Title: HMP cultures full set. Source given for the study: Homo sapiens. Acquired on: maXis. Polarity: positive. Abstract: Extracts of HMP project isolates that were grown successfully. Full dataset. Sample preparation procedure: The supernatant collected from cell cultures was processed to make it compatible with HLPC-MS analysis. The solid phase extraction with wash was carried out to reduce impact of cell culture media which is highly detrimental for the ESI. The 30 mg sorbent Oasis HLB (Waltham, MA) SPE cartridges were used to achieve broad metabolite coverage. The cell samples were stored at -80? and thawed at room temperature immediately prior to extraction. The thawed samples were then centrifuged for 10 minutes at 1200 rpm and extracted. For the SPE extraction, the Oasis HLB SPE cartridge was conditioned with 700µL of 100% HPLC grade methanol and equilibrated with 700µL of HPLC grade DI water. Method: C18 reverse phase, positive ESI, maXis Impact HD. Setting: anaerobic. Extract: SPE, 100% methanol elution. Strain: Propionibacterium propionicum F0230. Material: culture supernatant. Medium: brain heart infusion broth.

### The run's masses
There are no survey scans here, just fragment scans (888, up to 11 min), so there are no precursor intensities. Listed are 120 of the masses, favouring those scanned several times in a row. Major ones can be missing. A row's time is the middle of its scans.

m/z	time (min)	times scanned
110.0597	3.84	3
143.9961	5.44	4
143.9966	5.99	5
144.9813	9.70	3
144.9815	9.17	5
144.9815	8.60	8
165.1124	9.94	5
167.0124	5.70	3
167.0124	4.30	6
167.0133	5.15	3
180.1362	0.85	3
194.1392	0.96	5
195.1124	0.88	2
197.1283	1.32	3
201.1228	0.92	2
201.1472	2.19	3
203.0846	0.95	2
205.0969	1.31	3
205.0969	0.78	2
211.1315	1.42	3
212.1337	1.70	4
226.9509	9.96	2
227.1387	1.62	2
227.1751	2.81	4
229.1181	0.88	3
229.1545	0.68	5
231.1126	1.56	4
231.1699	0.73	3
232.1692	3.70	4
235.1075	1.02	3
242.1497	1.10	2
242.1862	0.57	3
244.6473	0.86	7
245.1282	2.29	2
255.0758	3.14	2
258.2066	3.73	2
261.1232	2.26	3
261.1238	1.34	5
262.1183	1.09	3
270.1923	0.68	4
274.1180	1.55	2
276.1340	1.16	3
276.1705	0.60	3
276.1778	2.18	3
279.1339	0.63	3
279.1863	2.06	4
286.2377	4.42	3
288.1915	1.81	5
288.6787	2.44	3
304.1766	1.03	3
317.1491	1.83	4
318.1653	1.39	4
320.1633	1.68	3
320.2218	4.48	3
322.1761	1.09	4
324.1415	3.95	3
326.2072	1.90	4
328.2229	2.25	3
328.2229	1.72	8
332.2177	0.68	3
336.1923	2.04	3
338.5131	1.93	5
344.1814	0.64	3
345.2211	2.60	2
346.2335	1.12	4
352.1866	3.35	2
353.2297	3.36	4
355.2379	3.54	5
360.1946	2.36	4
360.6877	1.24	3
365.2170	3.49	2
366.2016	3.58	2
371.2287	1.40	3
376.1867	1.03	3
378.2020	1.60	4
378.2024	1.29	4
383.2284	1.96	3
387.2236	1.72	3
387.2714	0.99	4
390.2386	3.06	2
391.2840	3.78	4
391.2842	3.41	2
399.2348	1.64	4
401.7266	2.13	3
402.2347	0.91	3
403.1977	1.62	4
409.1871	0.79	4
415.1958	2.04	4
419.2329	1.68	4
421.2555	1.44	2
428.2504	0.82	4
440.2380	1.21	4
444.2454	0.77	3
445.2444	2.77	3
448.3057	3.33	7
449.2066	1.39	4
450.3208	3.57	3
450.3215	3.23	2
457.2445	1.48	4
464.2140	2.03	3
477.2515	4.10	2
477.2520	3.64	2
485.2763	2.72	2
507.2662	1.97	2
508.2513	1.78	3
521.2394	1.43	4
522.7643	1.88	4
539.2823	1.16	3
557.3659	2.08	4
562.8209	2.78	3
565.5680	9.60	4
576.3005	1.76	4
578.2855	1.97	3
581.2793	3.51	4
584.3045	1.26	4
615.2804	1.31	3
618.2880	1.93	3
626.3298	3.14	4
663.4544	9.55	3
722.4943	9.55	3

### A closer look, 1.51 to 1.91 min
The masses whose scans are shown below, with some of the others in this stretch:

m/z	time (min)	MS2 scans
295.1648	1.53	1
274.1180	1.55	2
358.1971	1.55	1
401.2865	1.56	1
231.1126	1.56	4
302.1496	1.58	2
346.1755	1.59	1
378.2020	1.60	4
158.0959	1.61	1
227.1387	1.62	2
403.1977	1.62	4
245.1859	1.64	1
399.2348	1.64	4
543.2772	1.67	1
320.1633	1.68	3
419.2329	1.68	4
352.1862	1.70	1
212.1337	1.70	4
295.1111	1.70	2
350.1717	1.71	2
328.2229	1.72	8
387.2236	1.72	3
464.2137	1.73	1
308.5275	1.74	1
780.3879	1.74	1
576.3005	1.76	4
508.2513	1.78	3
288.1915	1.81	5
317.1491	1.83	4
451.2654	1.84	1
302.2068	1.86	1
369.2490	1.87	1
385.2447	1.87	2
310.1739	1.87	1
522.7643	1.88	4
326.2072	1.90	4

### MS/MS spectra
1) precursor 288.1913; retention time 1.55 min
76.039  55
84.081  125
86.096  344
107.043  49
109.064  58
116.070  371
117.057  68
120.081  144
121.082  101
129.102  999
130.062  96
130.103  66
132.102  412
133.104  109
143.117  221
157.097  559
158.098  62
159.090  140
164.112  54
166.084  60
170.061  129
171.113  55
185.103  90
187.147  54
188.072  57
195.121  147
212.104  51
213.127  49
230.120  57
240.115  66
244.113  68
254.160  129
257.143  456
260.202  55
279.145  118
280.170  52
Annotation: Tentative composition C13H26N3O4+. (p = 0.53).
Peaks:
- 76.039 = C2H6NO2+
- 84.081 = C5H10N+
- 86.096 = C5H12N+
- 109.064 = C7H9O+
- 116.070 = C5H10NO2+
- 129.102 = C6H13N2O+
- 132.102 = C6H14NO2+
- 143.117 = C7H15N2O+
- 157.097 = C7H13N2O2+
Ranked candidates for C13H25N3O4 [M+H]+:
- 0.08 Gly-Val-Ile, CCC(C)C(NC(=O)C(NC(=O)CN)C(C)C)C(=O)O
- 0.08 Gly-Val-Leu, CC(C)CC(NC(=O)C(NC(=O)CN)C(C)C)C(=O)O
- 0.04 Val-Gly-Ile, CCC(C)C(NC(=O)CNC(=O)C(N)C(C)C)C(=O)O
- 0.80 other

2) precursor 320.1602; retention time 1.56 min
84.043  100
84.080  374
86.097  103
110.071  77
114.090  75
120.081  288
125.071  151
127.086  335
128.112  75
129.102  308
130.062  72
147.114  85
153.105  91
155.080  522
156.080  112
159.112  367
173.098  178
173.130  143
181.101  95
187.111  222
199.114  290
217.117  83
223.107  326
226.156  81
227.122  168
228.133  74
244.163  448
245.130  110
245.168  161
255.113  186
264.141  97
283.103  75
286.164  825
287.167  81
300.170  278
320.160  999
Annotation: Tentative composition C16H22N3O4+.

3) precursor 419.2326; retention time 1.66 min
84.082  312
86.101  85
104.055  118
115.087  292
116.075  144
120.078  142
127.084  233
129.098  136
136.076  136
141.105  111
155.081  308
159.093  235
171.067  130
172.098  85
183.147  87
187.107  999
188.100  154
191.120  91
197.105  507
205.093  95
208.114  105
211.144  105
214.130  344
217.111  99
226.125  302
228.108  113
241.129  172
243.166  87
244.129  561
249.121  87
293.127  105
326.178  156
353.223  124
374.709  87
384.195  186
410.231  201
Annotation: Precursor loses H2O + NH3 to 384.195. By mass alone: 155.081 C7H11N2O2+, 136.076 C8H10NO+. No confident formula. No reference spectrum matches.

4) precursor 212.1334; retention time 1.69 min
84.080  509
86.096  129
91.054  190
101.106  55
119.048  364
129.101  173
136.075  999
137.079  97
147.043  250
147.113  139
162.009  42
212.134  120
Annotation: No confident formula. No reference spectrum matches.

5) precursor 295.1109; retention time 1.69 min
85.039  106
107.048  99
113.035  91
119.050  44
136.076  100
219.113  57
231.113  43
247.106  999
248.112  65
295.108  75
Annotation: Tentative composition C14H19N2O3S+. A better scan would help confirm this. (p = 0.73).
Peaks:
- 85.039 = C3H5N2O+
- 107.048 = C7H7O+
- 119.050 = C8H7O+
- 219.113 = C12H15N2O2+
- 247.106 = C13H15N2O3+
- 295.108 = precursor
Ranked candidates for C14H18N2O3S [M+H]+:
- 0.30 CSCCC1NC(=O)C(Cc2ccc(O)cc2)NC1=O
- 0.70 other

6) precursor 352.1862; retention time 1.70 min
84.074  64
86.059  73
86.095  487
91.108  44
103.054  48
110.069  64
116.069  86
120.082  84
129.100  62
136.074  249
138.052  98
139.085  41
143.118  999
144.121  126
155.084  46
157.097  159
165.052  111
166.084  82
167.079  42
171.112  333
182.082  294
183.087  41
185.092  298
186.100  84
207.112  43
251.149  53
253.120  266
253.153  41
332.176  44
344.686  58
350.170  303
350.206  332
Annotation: Likely formula C17H25N3O5 ([M+H]+, ion C17H26N3O5+). A better scan would help confirm this. (p = 0.92).
Peaks:
- 86.059 = C4H8NO+
- 86.095 = C5H12N+
- 103.054 = C8H7+
- 143.118 = C7H15N2O+
- 157.097 = C7H13N2O2+
- 165.052 = C7H7N3O2+•
- 171.112 = C8H15N2O2+
- 207.112 = C11H15N2O2+
- 253.120 = C15H15N3O+•
- 253.153 = C13H21N2O3+
Ranked candidates for C17H25N3O5 [M+H]+:
- 0.08 Gly-Leu-Tyr, CC(C)CC(NC(=O)CN)C(=O)NC(Cc1ccc(O)cc1)C(=O)O
- 0.03 Gly-Ile-Tyr, CCC(C)C(NC(=O)CN)C(=O)NC(Cc1ccc(O)cc1)C(=O)O
- 0.89 other

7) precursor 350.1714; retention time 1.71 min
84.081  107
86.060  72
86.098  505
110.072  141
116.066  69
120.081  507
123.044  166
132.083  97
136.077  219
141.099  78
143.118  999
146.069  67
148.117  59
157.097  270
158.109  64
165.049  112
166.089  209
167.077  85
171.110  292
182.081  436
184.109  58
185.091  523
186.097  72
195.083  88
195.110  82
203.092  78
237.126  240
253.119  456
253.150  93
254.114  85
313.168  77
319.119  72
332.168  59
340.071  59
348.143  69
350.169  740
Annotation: Tentative composition C17H24N3O5+. A better scan would help confirm this. (p = 0.70).
Peaks:
- 84.081 = C5H10N+
- 86.060 = C4H8NO+
- 110.072 = C5H8N3+
- 123.044 = C7H7O2+
- 143.118 = C7H15N2O+
- 157.097 = C7H13N2O2+
- 182.081 = C9H12NO3+
- 185.091 = C8H13N2O3+
- 237.126 = C15H15N3+•
- 350.169 = precursor

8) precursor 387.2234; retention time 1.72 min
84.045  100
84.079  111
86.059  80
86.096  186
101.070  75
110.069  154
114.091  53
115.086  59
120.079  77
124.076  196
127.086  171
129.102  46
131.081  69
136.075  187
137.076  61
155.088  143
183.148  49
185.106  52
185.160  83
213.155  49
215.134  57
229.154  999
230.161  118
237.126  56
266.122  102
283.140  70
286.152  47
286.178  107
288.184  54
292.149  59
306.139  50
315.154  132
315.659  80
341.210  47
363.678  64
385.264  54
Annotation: Tentative composition C17H31N4O6+. (p = 0.86).
Peaks:
- 86.059 = C4H8NO+
- 86.096 = C5H12N+
- 114.091 = C6H12NO+
- 115.086 = C5H11N2O+
- 124.076 = C7H10NO+
- 127.086 = C6H11N2O+
- 129.102 = C6H13N2O+
- 131.081 = C5H11N2O2+
- 136.075 = C8H10NO+
- 183.148 = C10H19N2O+
- 185.106 = C12H13N2+
- 229.154 = C11H21N2O3+
- 286.178 = C16H22N4O+•
- 292.149 = C11H22N3O6+
- 315.154 = C14H23N2O6+

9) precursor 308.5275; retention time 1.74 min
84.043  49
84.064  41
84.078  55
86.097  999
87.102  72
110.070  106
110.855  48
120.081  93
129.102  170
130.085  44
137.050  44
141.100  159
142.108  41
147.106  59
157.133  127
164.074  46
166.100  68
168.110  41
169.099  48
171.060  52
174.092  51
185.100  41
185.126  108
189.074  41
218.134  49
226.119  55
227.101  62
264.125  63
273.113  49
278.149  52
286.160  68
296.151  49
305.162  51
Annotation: No confident formula. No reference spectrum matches.

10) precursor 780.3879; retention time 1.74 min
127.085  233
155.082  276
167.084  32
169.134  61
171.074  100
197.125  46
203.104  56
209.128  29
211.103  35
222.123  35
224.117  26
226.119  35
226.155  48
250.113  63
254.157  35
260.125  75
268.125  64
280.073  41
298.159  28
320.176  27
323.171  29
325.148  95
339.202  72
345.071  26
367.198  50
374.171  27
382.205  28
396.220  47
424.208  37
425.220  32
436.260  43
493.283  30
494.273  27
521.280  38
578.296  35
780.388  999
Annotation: Likely formula C34H53N9O12 ([M+H]+, ion C34H54N9O12+). (p = 0.88). Class: Polypeptides.
Peaks:
- 127.085 = C6H11N2O+
- 155.082 = C7H11N2O2+
- 203.104 = C9H11N6+
- 209.128 = C11H17N2O2+
- 211.103 = C5H15N4O5+
- 222.123 = C11H16N3O2+
- 224.117 = C14H14N3+
- 226.119 = C12H18O4+•
- 226.155 = C11H20N3O2+
- 250.113 = C7H16N5O5+
- 260.125 = C11H14N7O+
- 298.159 = C22H20N+
- 320.176 = C20H22N3O+
- 325.148 = C13H25O9+
- 367.198 = C18H23N8O+
- 382.205 = C16H32NO9+
- 425.220 = C28H29N2O2+
- 780.388 = precursor

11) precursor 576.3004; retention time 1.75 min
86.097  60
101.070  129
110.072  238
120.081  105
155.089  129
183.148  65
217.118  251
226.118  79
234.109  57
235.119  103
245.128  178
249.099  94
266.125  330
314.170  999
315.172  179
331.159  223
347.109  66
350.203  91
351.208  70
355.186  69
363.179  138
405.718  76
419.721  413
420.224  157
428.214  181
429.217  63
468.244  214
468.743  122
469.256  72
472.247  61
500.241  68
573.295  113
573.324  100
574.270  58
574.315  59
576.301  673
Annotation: No confident formula. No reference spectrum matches.

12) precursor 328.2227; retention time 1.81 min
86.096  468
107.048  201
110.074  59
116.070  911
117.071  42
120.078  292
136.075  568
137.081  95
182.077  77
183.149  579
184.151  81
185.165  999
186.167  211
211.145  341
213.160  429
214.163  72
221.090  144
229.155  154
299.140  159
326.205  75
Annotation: Likely formula C16H29N3O4 ([M+H]+, ion C16H30N3O4+). (p = 0.96).
Peaks:
- 86.096 = C5H12N+
- 107.048 = C5H5N3+•
- 116.070 = C5H10NO2+
- 136.075 = C8H10NO+
- 183.149 = C10H19N2O+
- 185.165 = C10H21N2O+
- 213.160 = C11H21N2O2+
- 229.155 = C11H21N2O3+
Ranked candidates for C16H29N3O4 [M+H]+:
- 0.29 Val-Leu-Pro, CC(C)CC(NC(=O)C(N)C(C)C)C(=O)N1CCCC1C(=O)O
- 0.15 Val-Ile-Pro, CCC(C)C(NC(=O)C(N)C(C)C)C(=O)N1CCCC1C(=O)O
- 0.03 Ile-Val-Pro, CCC(C)C(N)C(=O)NC(C(=O)N1CCCC1C(=O)O)C(C)C
- 0.03 Leu-Val-Pro, CC(C)CC(N)C(=O)NC(C(=O)N1CCCC1C(=O)O)C(C)C
- 0.50 other

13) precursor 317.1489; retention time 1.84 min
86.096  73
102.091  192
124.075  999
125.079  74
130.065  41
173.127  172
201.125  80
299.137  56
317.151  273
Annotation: Likely formula C17H20N2O4 ([M+H]+, ion C17H21N2O4+). (p = 0.79).
Peaks:
- 86.096 = C5H12N+
- 102.091 = C5H12NO+
- 124.075 = C7H10NO+
- 130.065 = C9H8N+
- 299.137 = C17H19N2O3+
- 317.151 = precursor

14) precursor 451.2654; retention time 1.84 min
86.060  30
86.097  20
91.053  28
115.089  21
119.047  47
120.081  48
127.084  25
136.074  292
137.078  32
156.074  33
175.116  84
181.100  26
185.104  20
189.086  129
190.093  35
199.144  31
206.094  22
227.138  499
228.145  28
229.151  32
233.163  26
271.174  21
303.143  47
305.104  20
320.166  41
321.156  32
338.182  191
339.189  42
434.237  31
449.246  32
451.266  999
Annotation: Tentatively tyrosylleucylarginine, CC(C)CC(NC(=O)C(N)Cc1ccc(O)cc1)C(=O)NC(CCCN=C(N)N)C(=O)O or a related isomer (C21H34N6O5, [M+H]+). (p = 0.51).
Peaks:
- 86.060 = C4H8NO+
- 86.097 = C5H12N+
- 181.100 = C14H13+
- 189.086 = C7H13N2O4+
- 190.093 = C5H12N5O3+
- 199.144 = C10H19N2O2+
- 227.138 = C11H19N2O3+
- 321.156 = C15H21N4O4+
- 338.182 = C15H24N5O4+
- 339.189 = C17H27N2O5+
- 434.237 = C21H32N5O5+
- 451.266 = precursor

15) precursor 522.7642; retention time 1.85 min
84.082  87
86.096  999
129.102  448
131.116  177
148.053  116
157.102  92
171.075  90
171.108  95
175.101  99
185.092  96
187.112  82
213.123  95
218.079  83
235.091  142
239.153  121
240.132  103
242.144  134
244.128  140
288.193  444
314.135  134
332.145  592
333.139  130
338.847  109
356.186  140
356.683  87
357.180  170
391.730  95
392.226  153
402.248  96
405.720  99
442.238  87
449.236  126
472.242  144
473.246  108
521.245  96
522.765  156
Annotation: By mass alone: 171.075 C7H11N2O3+, 129.102 C6H13N2O+, 86.096 C5H12N+. No confident formula. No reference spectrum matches.

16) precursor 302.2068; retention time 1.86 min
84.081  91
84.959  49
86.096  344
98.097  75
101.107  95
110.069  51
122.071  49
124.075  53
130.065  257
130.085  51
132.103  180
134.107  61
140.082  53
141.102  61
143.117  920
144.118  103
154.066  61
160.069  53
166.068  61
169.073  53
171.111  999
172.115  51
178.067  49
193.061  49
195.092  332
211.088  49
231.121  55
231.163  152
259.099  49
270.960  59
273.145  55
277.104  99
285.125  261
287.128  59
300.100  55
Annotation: Composition C14H28N3O4+; not identified further. A better scan would help confirm this. Much of the strong signal is not assigned to this ion.

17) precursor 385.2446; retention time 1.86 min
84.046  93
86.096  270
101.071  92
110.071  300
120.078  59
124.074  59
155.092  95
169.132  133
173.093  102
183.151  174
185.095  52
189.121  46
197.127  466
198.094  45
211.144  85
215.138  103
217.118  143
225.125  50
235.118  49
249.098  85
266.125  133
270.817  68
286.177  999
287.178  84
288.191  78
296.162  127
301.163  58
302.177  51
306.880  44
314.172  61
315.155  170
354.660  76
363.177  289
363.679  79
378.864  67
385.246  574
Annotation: By mass alone: 155.092 C6H11N4O+, 110.071 C5H8N3+, 101.071 C4H9N2O+, 86.096 C5H12N+. No confident formula. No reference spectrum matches.

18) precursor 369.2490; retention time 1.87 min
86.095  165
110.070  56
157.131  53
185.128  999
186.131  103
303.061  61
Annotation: Tentative composition C18H33N4O4+. A better scan would help confirm this. (p = 0.79).
Peaks:
- 110.070 = C5H8N3+
- 185.128 = C9H17N2O2+

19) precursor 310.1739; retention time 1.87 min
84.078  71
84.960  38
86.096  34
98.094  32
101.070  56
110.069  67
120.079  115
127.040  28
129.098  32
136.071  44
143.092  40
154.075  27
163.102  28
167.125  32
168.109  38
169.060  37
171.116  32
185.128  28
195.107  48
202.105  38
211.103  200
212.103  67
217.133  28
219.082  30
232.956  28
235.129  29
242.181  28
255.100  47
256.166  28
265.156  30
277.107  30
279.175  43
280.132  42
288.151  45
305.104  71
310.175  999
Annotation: By mass alone: 169.060 C7H9N2O3+, 143.092 C5H11N4O+, 101.070 C4H9N2O+, 86.096 C5H12N+. No confident formula. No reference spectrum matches.

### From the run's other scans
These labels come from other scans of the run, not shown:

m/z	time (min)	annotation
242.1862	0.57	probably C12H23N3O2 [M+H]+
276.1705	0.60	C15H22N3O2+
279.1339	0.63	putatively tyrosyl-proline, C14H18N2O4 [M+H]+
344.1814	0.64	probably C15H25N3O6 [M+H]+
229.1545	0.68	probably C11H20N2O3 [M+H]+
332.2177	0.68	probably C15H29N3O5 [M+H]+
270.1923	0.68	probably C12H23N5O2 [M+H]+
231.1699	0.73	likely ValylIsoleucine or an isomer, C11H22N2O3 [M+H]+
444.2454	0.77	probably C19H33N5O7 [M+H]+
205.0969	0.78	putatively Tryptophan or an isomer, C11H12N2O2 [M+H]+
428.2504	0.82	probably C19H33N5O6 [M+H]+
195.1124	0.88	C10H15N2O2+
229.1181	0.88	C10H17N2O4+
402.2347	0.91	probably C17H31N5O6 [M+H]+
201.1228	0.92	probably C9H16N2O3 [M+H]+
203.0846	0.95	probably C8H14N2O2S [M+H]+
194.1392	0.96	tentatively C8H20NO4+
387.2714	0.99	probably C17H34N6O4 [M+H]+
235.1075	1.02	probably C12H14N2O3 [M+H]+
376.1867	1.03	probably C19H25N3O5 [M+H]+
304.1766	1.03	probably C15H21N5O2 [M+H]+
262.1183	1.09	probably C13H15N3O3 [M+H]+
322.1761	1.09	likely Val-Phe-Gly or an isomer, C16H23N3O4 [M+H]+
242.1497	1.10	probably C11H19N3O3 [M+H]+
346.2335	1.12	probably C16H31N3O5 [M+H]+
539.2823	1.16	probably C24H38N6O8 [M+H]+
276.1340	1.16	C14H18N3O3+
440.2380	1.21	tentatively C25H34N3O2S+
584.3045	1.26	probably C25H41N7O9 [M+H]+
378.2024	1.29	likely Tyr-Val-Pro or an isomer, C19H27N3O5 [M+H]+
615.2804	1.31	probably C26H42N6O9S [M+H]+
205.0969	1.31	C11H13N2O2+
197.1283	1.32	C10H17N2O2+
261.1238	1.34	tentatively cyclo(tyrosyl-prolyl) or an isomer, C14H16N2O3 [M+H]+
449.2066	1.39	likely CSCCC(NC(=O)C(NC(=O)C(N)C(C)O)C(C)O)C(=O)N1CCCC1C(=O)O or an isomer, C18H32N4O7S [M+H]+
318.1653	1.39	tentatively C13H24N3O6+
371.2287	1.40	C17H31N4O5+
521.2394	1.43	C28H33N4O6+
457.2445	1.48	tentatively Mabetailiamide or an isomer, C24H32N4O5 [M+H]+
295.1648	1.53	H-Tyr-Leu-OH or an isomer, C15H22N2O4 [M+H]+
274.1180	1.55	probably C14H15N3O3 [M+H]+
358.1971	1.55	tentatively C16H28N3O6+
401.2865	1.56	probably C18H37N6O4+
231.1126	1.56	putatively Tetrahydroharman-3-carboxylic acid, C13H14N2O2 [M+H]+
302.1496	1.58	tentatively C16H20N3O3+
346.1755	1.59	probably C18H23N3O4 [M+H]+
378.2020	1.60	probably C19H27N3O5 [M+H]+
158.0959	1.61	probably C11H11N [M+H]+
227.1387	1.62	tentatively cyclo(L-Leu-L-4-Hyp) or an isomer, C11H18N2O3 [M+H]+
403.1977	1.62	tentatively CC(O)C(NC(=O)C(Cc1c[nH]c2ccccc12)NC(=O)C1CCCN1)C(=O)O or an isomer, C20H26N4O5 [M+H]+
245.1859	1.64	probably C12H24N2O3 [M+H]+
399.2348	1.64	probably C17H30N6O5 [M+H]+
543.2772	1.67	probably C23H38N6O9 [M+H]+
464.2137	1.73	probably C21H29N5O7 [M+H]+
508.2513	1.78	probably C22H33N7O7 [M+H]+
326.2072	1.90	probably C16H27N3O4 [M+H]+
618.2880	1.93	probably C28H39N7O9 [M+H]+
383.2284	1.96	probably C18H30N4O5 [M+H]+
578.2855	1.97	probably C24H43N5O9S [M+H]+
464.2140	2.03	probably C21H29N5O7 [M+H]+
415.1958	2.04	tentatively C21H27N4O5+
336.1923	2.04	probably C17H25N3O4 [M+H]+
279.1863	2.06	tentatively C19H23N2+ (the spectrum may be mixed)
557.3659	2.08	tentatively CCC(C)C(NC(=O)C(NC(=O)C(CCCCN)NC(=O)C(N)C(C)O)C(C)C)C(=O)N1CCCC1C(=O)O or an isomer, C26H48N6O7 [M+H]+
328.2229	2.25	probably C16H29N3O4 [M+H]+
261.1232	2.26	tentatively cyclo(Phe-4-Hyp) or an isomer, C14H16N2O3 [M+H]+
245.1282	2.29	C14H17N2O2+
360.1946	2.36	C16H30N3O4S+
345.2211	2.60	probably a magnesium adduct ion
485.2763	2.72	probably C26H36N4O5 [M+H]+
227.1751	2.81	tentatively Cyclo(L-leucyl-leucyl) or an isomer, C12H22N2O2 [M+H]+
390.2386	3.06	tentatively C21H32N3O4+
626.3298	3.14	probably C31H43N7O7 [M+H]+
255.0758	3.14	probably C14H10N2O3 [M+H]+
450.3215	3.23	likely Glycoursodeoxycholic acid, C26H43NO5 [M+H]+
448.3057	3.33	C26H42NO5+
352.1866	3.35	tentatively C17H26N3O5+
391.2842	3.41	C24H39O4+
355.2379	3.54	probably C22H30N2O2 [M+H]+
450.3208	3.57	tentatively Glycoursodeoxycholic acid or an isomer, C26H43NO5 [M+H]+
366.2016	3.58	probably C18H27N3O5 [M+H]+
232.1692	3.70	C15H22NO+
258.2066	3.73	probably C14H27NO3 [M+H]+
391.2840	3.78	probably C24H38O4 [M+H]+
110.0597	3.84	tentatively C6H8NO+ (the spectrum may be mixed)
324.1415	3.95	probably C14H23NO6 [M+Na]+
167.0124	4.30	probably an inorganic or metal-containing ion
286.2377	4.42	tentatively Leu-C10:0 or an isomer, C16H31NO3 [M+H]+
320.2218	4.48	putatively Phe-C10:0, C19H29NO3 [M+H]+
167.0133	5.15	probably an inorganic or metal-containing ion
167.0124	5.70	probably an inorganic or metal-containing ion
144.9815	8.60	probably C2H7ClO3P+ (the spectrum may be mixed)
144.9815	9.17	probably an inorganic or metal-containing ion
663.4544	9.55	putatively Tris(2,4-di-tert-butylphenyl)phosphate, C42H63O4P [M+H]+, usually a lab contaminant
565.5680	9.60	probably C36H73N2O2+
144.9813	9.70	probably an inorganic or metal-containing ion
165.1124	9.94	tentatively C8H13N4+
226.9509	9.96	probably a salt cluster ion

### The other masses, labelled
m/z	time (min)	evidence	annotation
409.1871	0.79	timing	probably [2M+H]+ of the molecule that gives 205.0969 (putatively Tryptophan or an isomer)
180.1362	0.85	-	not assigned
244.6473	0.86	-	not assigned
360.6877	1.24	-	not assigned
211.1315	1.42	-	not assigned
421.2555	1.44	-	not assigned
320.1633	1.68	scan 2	tentatively C16H22N3O4+
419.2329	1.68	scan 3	not assigned
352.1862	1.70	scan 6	probably C17H25N3O5 [M+H]+
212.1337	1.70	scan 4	not assigned
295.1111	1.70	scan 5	tentatively C14H19N2O3S+
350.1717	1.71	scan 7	tentatively C17H24N3O5+
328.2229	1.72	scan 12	probably C16H29N3O4 [M+H]+
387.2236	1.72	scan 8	tentatively C17H31N4O6+
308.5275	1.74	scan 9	not assigned
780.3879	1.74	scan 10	probably C34H53N9O12 [M+H]+
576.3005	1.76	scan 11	not assigned
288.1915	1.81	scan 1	tentatively C13H26N3O4+
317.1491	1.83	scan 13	probably C17H20N2O4 [M+H]+
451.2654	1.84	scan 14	tentatively tyrosylleucylarginine or an isomer, C21H34N6O5 [M+H]+
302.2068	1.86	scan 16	probably C14H28N3O4+ (the spectrum may be mixed)
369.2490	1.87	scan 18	tentatively C18H33N4O4+
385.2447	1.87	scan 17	not assigned
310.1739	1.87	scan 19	not assigned
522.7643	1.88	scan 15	not assigned
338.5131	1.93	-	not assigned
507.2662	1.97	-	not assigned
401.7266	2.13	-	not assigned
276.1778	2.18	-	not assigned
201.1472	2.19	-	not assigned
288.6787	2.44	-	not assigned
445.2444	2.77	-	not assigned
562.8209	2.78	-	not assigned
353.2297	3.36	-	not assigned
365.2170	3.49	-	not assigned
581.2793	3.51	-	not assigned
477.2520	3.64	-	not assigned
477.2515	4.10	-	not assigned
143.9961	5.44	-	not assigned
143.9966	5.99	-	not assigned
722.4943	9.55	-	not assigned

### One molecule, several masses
- At 0.78 min, 2 masses probably come from one molecule, putatively Tryptophan or an isomer (C11H12N2O2): 205.0969 [M+H]+ and 409.1871 [2M+H]+.